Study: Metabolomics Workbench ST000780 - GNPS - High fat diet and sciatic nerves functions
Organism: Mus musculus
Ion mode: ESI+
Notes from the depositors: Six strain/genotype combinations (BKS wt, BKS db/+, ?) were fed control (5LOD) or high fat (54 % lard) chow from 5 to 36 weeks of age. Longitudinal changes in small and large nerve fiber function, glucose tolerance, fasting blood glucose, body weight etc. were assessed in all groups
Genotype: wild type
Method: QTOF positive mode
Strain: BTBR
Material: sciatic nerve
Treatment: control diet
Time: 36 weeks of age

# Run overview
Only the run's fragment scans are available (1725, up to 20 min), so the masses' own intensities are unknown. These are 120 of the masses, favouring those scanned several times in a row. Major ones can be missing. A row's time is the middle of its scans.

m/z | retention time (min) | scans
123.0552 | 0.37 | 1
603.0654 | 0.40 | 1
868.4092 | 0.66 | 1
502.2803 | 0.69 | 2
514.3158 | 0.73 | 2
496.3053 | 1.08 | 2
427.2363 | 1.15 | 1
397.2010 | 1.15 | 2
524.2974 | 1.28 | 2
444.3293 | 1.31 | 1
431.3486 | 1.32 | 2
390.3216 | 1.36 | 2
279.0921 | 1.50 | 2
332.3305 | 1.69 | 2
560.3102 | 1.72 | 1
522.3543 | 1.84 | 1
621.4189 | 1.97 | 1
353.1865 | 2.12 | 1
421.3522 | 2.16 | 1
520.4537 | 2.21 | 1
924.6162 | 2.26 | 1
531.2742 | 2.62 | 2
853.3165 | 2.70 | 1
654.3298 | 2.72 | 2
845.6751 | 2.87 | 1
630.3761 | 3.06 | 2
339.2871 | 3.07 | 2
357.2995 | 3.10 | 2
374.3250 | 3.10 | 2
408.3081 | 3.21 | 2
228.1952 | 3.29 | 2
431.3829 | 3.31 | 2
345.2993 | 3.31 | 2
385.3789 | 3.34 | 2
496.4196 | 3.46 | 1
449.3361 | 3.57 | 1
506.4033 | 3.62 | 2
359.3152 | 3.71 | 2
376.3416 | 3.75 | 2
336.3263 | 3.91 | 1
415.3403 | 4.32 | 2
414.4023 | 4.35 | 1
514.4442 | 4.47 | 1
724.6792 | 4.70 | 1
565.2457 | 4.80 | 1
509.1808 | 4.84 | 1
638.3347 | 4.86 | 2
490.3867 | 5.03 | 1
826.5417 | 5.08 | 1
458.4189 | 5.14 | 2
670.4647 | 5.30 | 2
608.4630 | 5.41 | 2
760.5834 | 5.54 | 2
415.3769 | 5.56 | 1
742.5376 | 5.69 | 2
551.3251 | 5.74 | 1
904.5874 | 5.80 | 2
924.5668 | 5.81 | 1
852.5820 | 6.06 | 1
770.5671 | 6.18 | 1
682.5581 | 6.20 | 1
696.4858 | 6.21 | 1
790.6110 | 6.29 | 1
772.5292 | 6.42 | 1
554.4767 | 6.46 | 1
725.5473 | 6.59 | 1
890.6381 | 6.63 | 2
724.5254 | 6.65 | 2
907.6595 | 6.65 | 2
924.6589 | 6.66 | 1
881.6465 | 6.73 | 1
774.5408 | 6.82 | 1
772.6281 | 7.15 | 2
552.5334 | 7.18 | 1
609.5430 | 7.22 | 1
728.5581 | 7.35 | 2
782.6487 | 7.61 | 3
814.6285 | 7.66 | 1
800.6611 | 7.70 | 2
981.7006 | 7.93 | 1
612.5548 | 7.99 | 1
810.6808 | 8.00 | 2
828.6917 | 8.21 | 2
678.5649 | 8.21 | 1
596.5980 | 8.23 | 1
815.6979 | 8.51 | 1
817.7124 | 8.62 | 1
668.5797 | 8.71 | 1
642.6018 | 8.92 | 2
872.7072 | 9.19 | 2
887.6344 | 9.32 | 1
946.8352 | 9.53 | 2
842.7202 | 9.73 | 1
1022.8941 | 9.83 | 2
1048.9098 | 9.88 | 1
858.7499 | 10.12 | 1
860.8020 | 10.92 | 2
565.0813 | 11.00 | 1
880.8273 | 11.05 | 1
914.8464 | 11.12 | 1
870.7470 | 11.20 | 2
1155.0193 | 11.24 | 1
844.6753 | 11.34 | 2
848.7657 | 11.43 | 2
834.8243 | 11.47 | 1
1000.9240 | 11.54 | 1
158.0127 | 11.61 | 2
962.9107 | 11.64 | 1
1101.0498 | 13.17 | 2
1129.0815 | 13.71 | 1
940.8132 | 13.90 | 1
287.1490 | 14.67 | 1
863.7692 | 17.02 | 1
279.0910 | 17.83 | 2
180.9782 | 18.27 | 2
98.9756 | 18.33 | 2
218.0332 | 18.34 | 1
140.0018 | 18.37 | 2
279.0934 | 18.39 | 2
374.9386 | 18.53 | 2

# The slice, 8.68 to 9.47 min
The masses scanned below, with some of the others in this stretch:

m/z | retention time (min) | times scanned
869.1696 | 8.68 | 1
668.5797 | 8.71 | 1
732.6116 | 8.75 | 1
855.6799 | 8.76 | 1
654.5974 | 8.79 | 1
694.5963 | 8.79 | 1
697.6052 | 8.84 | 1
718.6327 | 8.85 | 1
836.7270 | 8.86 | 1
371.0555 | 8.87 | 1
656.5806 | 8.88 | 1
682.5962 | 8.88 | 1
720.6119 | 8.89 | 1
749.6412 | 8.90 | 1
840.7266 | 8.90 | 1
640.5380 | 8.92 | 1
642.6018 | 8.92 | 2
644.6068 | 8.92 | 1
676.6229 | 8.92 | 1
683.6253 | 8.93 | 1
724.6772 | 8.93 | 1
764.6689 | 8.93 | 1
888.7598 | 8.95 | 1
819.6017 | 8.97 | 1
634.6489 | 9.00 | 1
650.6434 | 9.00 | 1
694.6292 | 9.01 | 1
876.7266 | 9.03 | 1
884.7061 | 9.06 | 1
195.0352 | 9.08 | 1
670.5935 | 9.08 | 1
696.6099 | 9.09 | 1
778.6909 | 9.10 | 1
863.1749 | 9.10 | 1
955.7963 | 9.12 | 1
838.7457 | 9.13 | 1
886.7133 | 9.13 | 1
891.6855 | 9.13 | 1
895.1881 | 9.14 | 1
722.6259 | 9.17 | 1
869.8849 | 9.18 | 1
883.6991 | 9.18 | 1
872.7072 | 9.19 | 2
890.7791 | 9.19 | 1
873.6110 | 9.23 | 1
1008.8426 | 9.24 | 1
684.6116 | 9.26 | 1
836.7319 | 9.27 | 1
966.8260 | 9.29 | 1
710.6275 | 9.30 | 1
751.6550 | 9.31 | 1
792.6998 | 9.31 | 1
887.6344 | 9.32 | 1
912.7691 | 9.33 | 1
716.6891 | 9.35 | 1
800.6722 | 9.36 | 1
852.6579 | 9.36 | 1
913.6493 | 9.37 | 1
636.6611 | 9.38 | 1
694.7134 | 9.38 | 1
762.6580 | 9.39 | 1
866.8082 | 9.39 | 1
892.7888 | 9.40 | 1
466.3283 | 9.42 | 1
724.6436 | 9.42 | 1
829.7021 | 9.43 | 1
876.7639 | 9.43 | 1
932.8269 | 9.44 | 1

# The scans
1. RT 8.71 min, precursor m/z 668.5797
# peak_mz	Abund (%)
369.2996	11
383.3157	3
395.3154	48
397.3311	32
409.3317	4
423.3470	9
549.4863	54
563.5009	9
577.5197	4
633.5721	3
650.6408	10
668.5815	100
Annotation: Tentative composition C40H78NO6+.
Fragment ions: 369.2996 C22H41O4+; 383.3157 C23H43O4+; 395.3154 C24H43O4+; 397.3311 C24H45O4+; 409.3317 C25H45O4+; 423.3470 C26H47O4+; 549.4863 C35H65O4+; 563.5009 C36H67O4+; 577.5197 C37H69O4+ (C3H9NO2 lost); 668.5815 precursor

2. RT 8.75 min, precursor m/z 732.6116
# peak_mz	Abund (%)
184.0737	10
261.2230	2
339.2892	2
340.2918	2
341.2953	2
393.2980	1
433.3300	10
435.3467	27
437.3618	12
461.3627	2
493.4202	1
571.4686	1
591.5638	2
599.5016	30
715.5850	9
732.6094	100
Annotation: Level 3: TG 42:4 | C45H78O6 | [M+NH4]+.
Fragment ions: 261.2230 C18H29O+; 339.2892 C21H39O3+; 393.2980 C24H41O4+; 433.3300 C27H45O4+; 435.3467 C27H47O4+; 437.3618 C27H49O4+; 461.3627 C29H49O4+; 571.4686 C37H63O4+; 599.5016 C39H67O4+; 715.5850 C45H79O6+ (NH3 lost); 732.6094 precursor

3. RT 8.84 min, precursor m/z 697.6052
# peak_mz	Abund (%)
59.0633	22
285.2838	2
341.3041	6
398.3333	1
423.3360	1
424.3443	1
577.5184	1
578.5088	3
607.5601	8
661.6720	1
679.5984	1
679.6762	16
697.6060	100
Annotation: The ion is C41H81N2O6+. Another ion of the same compound would help confirm this.

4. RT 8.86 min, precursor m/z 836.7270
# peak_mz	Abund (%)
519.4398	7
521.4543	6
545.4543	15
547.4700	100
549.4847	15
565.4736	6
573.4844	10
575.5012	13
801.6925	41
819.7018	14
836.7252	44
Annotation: Tentative composition C51H98NO7+.
Fragment ions: 519.4398 C33H59O4+; 521.4543 C33H61O4+; 547.4700 C35H63O4+; 549.4847 C35H65O4+; 575.5012 C37H67O4+; 801.6925 C51H93O6+ (H2O + NH3 lost); 819.7018 C51H95O7+ (NH3 lost); 836.7252 precursor

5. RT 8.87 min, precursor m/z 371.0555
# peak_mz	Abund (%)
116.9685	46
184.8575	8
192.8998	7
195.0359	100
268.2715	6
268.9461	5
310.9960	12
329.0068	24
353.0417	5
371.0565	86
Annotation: Reads as metal adduct ion. This scan alone may not settle the call.

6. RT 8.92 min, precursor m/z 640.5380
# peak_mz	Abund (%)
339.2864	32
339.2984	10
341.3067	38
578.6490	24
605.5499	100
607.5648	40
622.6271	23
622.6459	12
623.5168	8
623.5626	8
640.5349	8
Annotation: Reads as inorganic or metal-containing ion.

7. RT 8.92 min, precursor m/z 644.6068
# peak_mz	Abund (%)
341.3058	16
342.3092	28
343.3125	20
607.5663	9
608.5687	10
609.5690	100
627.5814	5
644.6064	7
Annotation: The ion is C39H80NO5+. Class: Glycerolipids. What was isolated is the M+2 isotope of that ion.

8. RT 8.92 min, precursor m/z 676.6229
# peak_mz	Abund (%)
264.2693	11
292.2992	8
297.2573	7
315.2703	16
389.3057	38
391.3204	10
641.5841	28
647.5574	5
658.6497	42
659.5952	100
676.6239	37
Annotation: Tentative composition C43H82NO4+.
Fragment ions: 264.2693 C18H34N+; 292.2992 C20H38N+; 297.2573 C22H33+; 315.2703 C22H35O+; 391.3204 C25H43O3+; 641.5841 C43H77O3+ (H2O + NH3 lost); 659.5952 C43H79O4+ (NH3 lost); 676.6239 precursor

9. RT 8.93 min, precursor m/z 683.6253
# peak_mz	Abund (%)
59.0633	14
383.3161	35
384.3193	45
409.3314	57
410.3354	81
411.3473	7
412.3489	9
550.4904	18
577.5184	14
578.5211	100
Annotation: The ion is C41H83N2O5+. Another ion of the same compound would help confirm this.

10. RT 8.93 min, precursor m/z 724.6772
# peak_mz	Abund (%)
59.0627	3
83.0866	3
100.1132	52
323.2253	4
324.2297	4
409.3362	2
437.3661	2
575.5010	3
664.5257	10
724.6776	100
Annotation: Fragments with one fitting formula: 100.1132 C6H14N+, 83.0866 C6H11+. No formula scored well. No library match.

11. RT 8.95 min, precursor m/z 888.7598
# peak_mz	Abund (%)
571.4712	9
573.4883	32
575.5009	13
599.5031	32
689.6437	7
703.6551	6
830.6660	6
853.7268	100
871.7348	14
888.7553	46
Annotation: C55H102NO7+; most likely C55H98O7 as [M+NH4]+. No structure assigned. Class: Glycerolipids.
Fragment ions: 571.4712 C37H63O4+; 573.4883 C37H65O4+; 575.5009 C37H67O4+; 599.5031 C39H67O4+; 689.6437 C45H85O4+; 703.6551 C46H87O4+; 853.7268 C55H97O6+ (H2O + NH3 lost); 871.7348 C55H99O7+ (NH3 lost); 888.7553 precursor

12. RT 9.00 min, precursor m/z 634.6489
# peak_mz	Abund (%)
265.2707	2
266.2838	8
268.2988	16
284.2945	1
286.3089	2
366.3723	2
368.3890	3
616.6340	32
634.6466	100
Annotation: The ion is C42H84NO2+.
Fragment ions: 266.2838 C18H36N+; 268.2988 C18H38N+; 284.2945 C18H38NO+; 286.3089 C18H40NO+; 366.3723 C24H48NO+; 368.3890 C24H50NO+; 616.6340 C42H82NO+ (H2O lost); 634.6466 precursor

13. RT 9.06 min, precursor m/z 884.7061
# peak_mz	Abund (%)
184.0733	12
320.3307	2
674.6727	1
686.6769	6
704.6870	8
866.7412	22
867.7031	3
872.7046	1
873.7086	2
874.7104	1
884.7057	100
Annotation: Tentative composition C51H99NO8P+.
Fragment ions: 184.0733 C5H15NO4P+; 320.3307 C22H42N+; 884.7057 precursor

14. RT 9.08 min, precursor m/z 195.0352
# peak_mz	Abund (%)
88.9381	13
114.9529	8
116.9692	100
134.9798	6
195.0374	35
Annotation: Reads as inorganic or metal-containing ion.

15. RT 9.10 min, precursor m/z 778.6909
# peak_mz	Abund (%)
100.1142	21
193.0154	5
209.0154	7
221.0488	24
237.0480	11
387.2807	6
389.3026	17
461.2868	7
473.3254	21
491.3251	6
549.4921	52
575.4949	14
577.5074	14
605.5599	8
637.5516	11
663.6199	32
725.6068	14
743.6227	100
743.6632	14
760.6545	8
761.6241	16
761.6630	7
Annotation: Tentative composition C48H92NO6+.

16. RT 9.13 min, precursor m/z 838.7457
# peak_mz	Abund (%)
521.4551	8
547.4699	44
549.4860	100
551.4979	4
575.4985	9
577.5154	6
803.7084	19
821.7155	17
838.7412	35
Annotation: C51H100NO7+; most likely C51H96O7 as [M+NH4]+. No structure assigned.
Fragment ions: 521.4551 C33H61O4+; 549.4860 C35H65O4+; 577.5154 C37H69O4+; 803.7084 C51H95O6+ (H2O + NH3 lost); 838.7412 precursor

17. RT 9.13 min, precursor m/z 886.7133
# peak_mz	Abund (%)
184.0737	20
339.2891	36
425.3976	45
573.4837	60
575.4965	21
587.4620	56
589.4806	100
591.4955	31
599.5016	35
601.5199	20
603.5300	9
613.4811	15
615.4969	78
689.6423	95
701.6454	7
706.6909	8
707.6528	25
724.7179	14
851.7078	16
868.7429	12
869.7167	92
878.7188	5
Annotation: A weak lead: HexCer 48:5;O3, C54H97NO9, [M+H-H2O]+.
Fragment ions: 339.2891 C21H39O3+; 425.3976 C27H53O3+; 573.4837 C37H65O4+; 587.4620 C37H63O5+; 589.4806 C37H65O5+; 591.4955 C37H67O5+; 599.5016 C39H67O4+; 601.5199 C39H69O4+; 603.5300 C39H71O4+; 613.4811 C39H65O5+; 615.4969 C39H67O5+; 689.6423 C45H85O4+; 701.6454 C46H85O4+; 706.6909 C49H88NO+

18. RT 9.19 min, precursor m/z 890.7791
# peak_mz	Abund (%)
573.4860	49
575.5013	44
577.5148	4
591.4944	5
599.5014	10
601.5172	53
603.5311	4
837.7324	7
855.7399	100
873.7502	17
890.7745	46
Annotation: Tentative composition C55H104NO7+.
Fragment ions: 573.4860 C37H65O4+; 575.5013 C37H67O4+; 577.5148 C37H69O4+; 591.4944 C37H67O5+; 601.5172 C39H69O4+; 603.5311 C39H71O4+; 837.7324 C55H97O5+ (2 H2O + NH3 lost); 855.7399 C55H99O6+ (H2O + NH3 lost); 873.7502 C55H101O7+ (NH3 lost); 890.7745 precursor

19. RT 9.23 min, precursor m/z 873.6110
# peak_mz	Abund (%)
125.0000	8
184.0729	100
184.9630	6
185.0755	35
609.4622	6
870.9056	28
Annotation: C50H86N2O8P+; most likely C50H82NO8P as [M+NH4]+. No structure assigned.
Fragment ions: 125.0000 C2H6O4P+; 184.0729 C5H15NO4P+

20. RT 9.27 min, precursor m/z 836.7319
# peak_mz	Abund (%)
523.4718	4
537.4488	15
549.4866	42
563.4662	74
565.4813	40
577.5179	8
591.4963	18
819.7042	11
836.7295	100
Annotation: C51H98NO7+; most likely C51H94O7 as [M+NH4]+. No structure assigned. Class: Glycerolipids.
Fragment ions: 523.4718 C33H63O4+; 537.4488 C33H61O5+; 549.4866 C35H65O4+; 563.4662 C35H63O5+; 565.4813 C35H65O5+; 577.5179 C37H69O4+; 591.4963 C37H67O5+; 819.7042 C51H95O7+ (NH3 lost); 836.7295 precursor

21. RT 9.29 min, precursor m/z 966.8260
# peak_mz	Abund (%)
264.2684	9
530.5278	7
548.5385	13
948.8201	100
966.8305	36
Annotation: C58H112NO9+; most likely C58H111NO9 as [M+H]+. No structure assigned. This scan alone may not settle the call.
Fragment ions: 264.2684 C18H34N+; 548.5385 C36H70NO2+; 948.8201 C58H110NO8+ (H2O lost); 966.8305 precursor
Ranked candidates for C58H111NO9 [M+H]+: 0.14 CCCCCCCCCCCCCC=CC(O)C(COC1OC(CO)C(O)C(O)C1OC(=O)CCCCCCCCCCCCCCC)NC(=O)CCCCCCCCCCCCCCCCC (in silico); 0.03 CCCCCCCCCCCCCC=CC(O)C(COC1OC(COC(=O)CCCCCCCCCCCCCCC)C(O)C(O)C1O)NC(=O)CCCCCCCCCCCCCCCCC (in silico); 0.83 none of these

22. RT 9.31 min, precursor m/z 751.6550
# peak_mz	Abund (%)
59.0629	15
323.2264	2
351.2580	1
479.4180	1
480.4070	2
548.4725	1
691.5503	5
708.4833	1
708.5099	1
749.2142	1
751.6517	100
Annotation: The ion is C45H87N2O6+. Another ion of the same compound would help confirm this.

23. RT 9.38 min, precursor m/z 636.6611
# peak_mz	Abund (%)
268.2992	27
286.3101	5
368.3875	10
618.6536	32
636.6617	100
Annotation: Tentatively N-[(2S,3R)-3-hydroxyoctadecan-2-yl]tetracosanamide, CCCCCCCCCCCCCCCCCCCCCCCC(=O)NC(C)C(O)CCCCCCCCCCCCCCC or a related isomer (C42H85NO2, [M+H]+).
Fragment ions: 268.2992 C18H38N+; 286.3101 C18H40NO+; 368.3875 C24H50NO+; 618.6536 C42H84NO+ (H2O lost); 636.6617 precursor

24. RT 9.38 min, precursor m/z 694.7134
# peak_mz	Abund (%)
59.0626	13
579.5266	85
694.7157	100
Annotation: Reads as inorganic or metal-containing ion.

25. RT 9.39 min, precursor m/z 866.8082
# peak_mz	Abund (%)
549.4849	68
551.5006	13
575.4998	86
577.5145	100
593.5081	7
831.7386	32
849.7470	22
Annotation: Tentative composition C54H108NO6+. Much of the strong signal is not assigned to this ion.

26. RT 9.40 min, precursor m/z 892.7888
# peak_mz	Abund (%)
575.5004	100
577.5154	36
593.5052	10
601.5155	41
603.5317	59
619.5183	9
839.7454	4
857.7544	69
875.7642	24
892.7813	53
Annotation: Neutral losses: NH3 to 875.7642, H2O + NH3 to 857.7544. No formula scored well. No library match.

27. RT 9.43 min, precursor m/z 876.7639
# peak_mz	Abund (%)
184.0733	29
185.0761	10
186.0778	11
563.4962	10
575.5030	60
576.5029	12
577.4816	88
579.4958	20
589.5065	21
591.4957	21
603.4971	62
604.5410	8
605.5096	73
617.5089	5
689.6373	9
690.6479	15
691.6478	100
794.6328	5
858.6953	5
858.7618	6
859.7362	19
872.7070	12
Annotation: Tentative composition C54H102NO7+. Class: Glycerolipids.
Fragment ions: 575.5030 C37H67O4+; 576.5029 C36H66NO4+; 577.4816 C36H65O5+; 579.4958 C36H67O5+; 591.4957 C37H67O5+; 603.4971 C38H67O5+; 605.5096 C38H69O5+; 617.5089 C39H69O5+; 858.7618 C54H100NO6+ (H2O lost); 859.7362 C54H99O7+ (NH3 lost)

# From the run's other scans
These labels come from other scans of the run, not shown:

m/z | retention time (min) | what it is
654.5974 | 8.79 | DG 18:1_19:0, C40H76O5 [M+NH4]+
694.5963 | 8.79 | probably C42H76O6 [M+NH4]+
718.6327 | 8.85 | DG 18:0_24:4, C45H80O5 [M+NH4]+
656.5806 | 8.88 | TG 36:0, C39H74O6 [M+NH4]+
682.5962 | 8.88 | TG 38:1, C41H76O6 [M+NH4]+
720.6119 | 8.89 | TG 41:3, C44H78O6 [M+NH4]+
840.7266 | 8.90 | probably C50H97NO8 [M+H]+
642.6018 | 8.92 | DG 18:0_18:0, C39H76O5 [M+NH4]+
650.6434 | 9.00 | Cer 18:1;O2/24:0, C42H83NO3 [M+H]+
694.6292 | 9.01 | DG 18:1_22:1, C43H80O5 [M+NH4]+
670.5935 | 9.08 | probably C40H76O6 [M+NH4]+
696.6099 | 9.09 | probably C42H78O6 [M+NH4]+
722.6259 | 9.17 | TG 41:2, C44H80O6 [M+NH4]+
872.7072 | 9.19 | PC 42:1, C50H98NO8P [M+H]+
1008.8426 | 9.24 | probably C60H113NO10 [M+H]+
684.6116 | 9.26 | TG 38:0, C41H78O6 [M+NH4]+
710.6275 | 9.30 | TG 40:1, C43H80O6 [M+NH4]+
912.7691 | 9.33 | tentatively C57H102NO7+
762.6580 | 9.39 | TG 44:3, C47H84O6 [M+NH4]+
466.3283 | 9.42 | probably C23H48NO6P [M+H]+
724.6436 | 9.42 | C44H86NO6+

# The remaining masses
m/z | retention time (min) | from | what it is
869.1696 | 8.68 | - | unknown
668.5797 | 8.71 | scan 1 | tentatively C40H78NO6+
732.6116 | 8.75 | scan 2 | TG 42:4, C45H78O6 [M+NH4]+
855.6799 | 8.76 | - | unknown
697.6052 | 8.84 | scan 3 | probably C41H81N2O6+
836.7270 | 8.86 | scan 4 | tentatively C51H98NO7+
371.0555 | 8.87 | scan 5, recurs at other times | probably a metal adduct ion (perhaps background, or a peak's tail)
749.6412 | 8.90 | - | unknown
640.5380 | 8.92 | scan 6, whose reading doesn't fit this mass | unknown
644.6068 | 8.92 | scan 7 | perhaps an isotope peak of C39H80NO5+
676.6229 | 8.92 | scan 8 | tentatively C43H82NO4+
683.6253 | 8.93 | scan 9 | probably C41H83N2O5+
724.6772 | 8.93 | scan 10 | unknown
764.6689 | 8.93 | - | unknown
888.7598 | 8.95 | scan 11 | probably C55H98O7 [M+NH4]+
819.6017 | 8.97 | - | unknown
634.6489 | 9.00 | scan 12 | C42H84NO2+
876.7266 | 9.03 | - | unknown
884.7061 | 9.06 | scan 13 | tentatively C51H99NO8P+
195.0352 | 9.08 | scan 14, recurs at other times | probably an inorganic or metal-containing ion (perhaps background, or a peak's tail)
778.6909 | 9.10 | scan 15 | tentatively C48H92NO6+
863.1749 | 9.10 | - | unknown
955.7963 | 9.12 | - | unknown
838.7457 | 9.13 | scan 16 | probably C51H96O7 [M+NH4]+
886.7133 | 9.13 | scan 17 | tentatively HexCer 48:5;O3, C54H97NO9 [M+H-H2O]+
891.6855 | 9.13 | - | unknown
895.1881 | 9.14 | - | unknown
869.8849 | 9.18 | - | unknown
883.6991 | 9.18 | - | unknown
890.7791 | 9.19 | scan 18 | tentatively C55H104NO7+
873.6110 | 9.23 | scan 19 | probably C50H82NO8P [M+NH4]+
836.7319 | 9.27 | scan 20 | probably C51H94O7 [M+NH4]+
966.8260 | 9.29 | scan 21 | probably C58H111NO9 [M+H]+
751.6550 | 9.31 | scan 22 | probably C45H87N2O6+
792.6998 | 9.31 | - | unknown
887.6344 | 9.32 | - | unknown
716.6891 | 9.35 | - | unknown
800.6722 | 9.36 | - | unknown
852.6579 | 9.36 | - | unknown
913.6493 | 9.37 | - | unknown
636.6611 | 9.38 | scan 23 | tentatively N-[(2S,3R)-3-hydroxyoctadecan-2-yl]tetracosanamide or an isomer, C42H85NO2 [M+H]+
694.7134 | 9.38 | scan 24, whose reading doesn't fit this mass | unknown
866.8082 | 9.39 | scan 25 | tentatively C54H108NO6+ (the spectrum may be mixed)
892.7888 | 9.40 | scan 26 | unknown
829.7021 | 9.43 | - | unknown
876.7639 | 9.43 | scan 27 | tentatively C54H102NO7+
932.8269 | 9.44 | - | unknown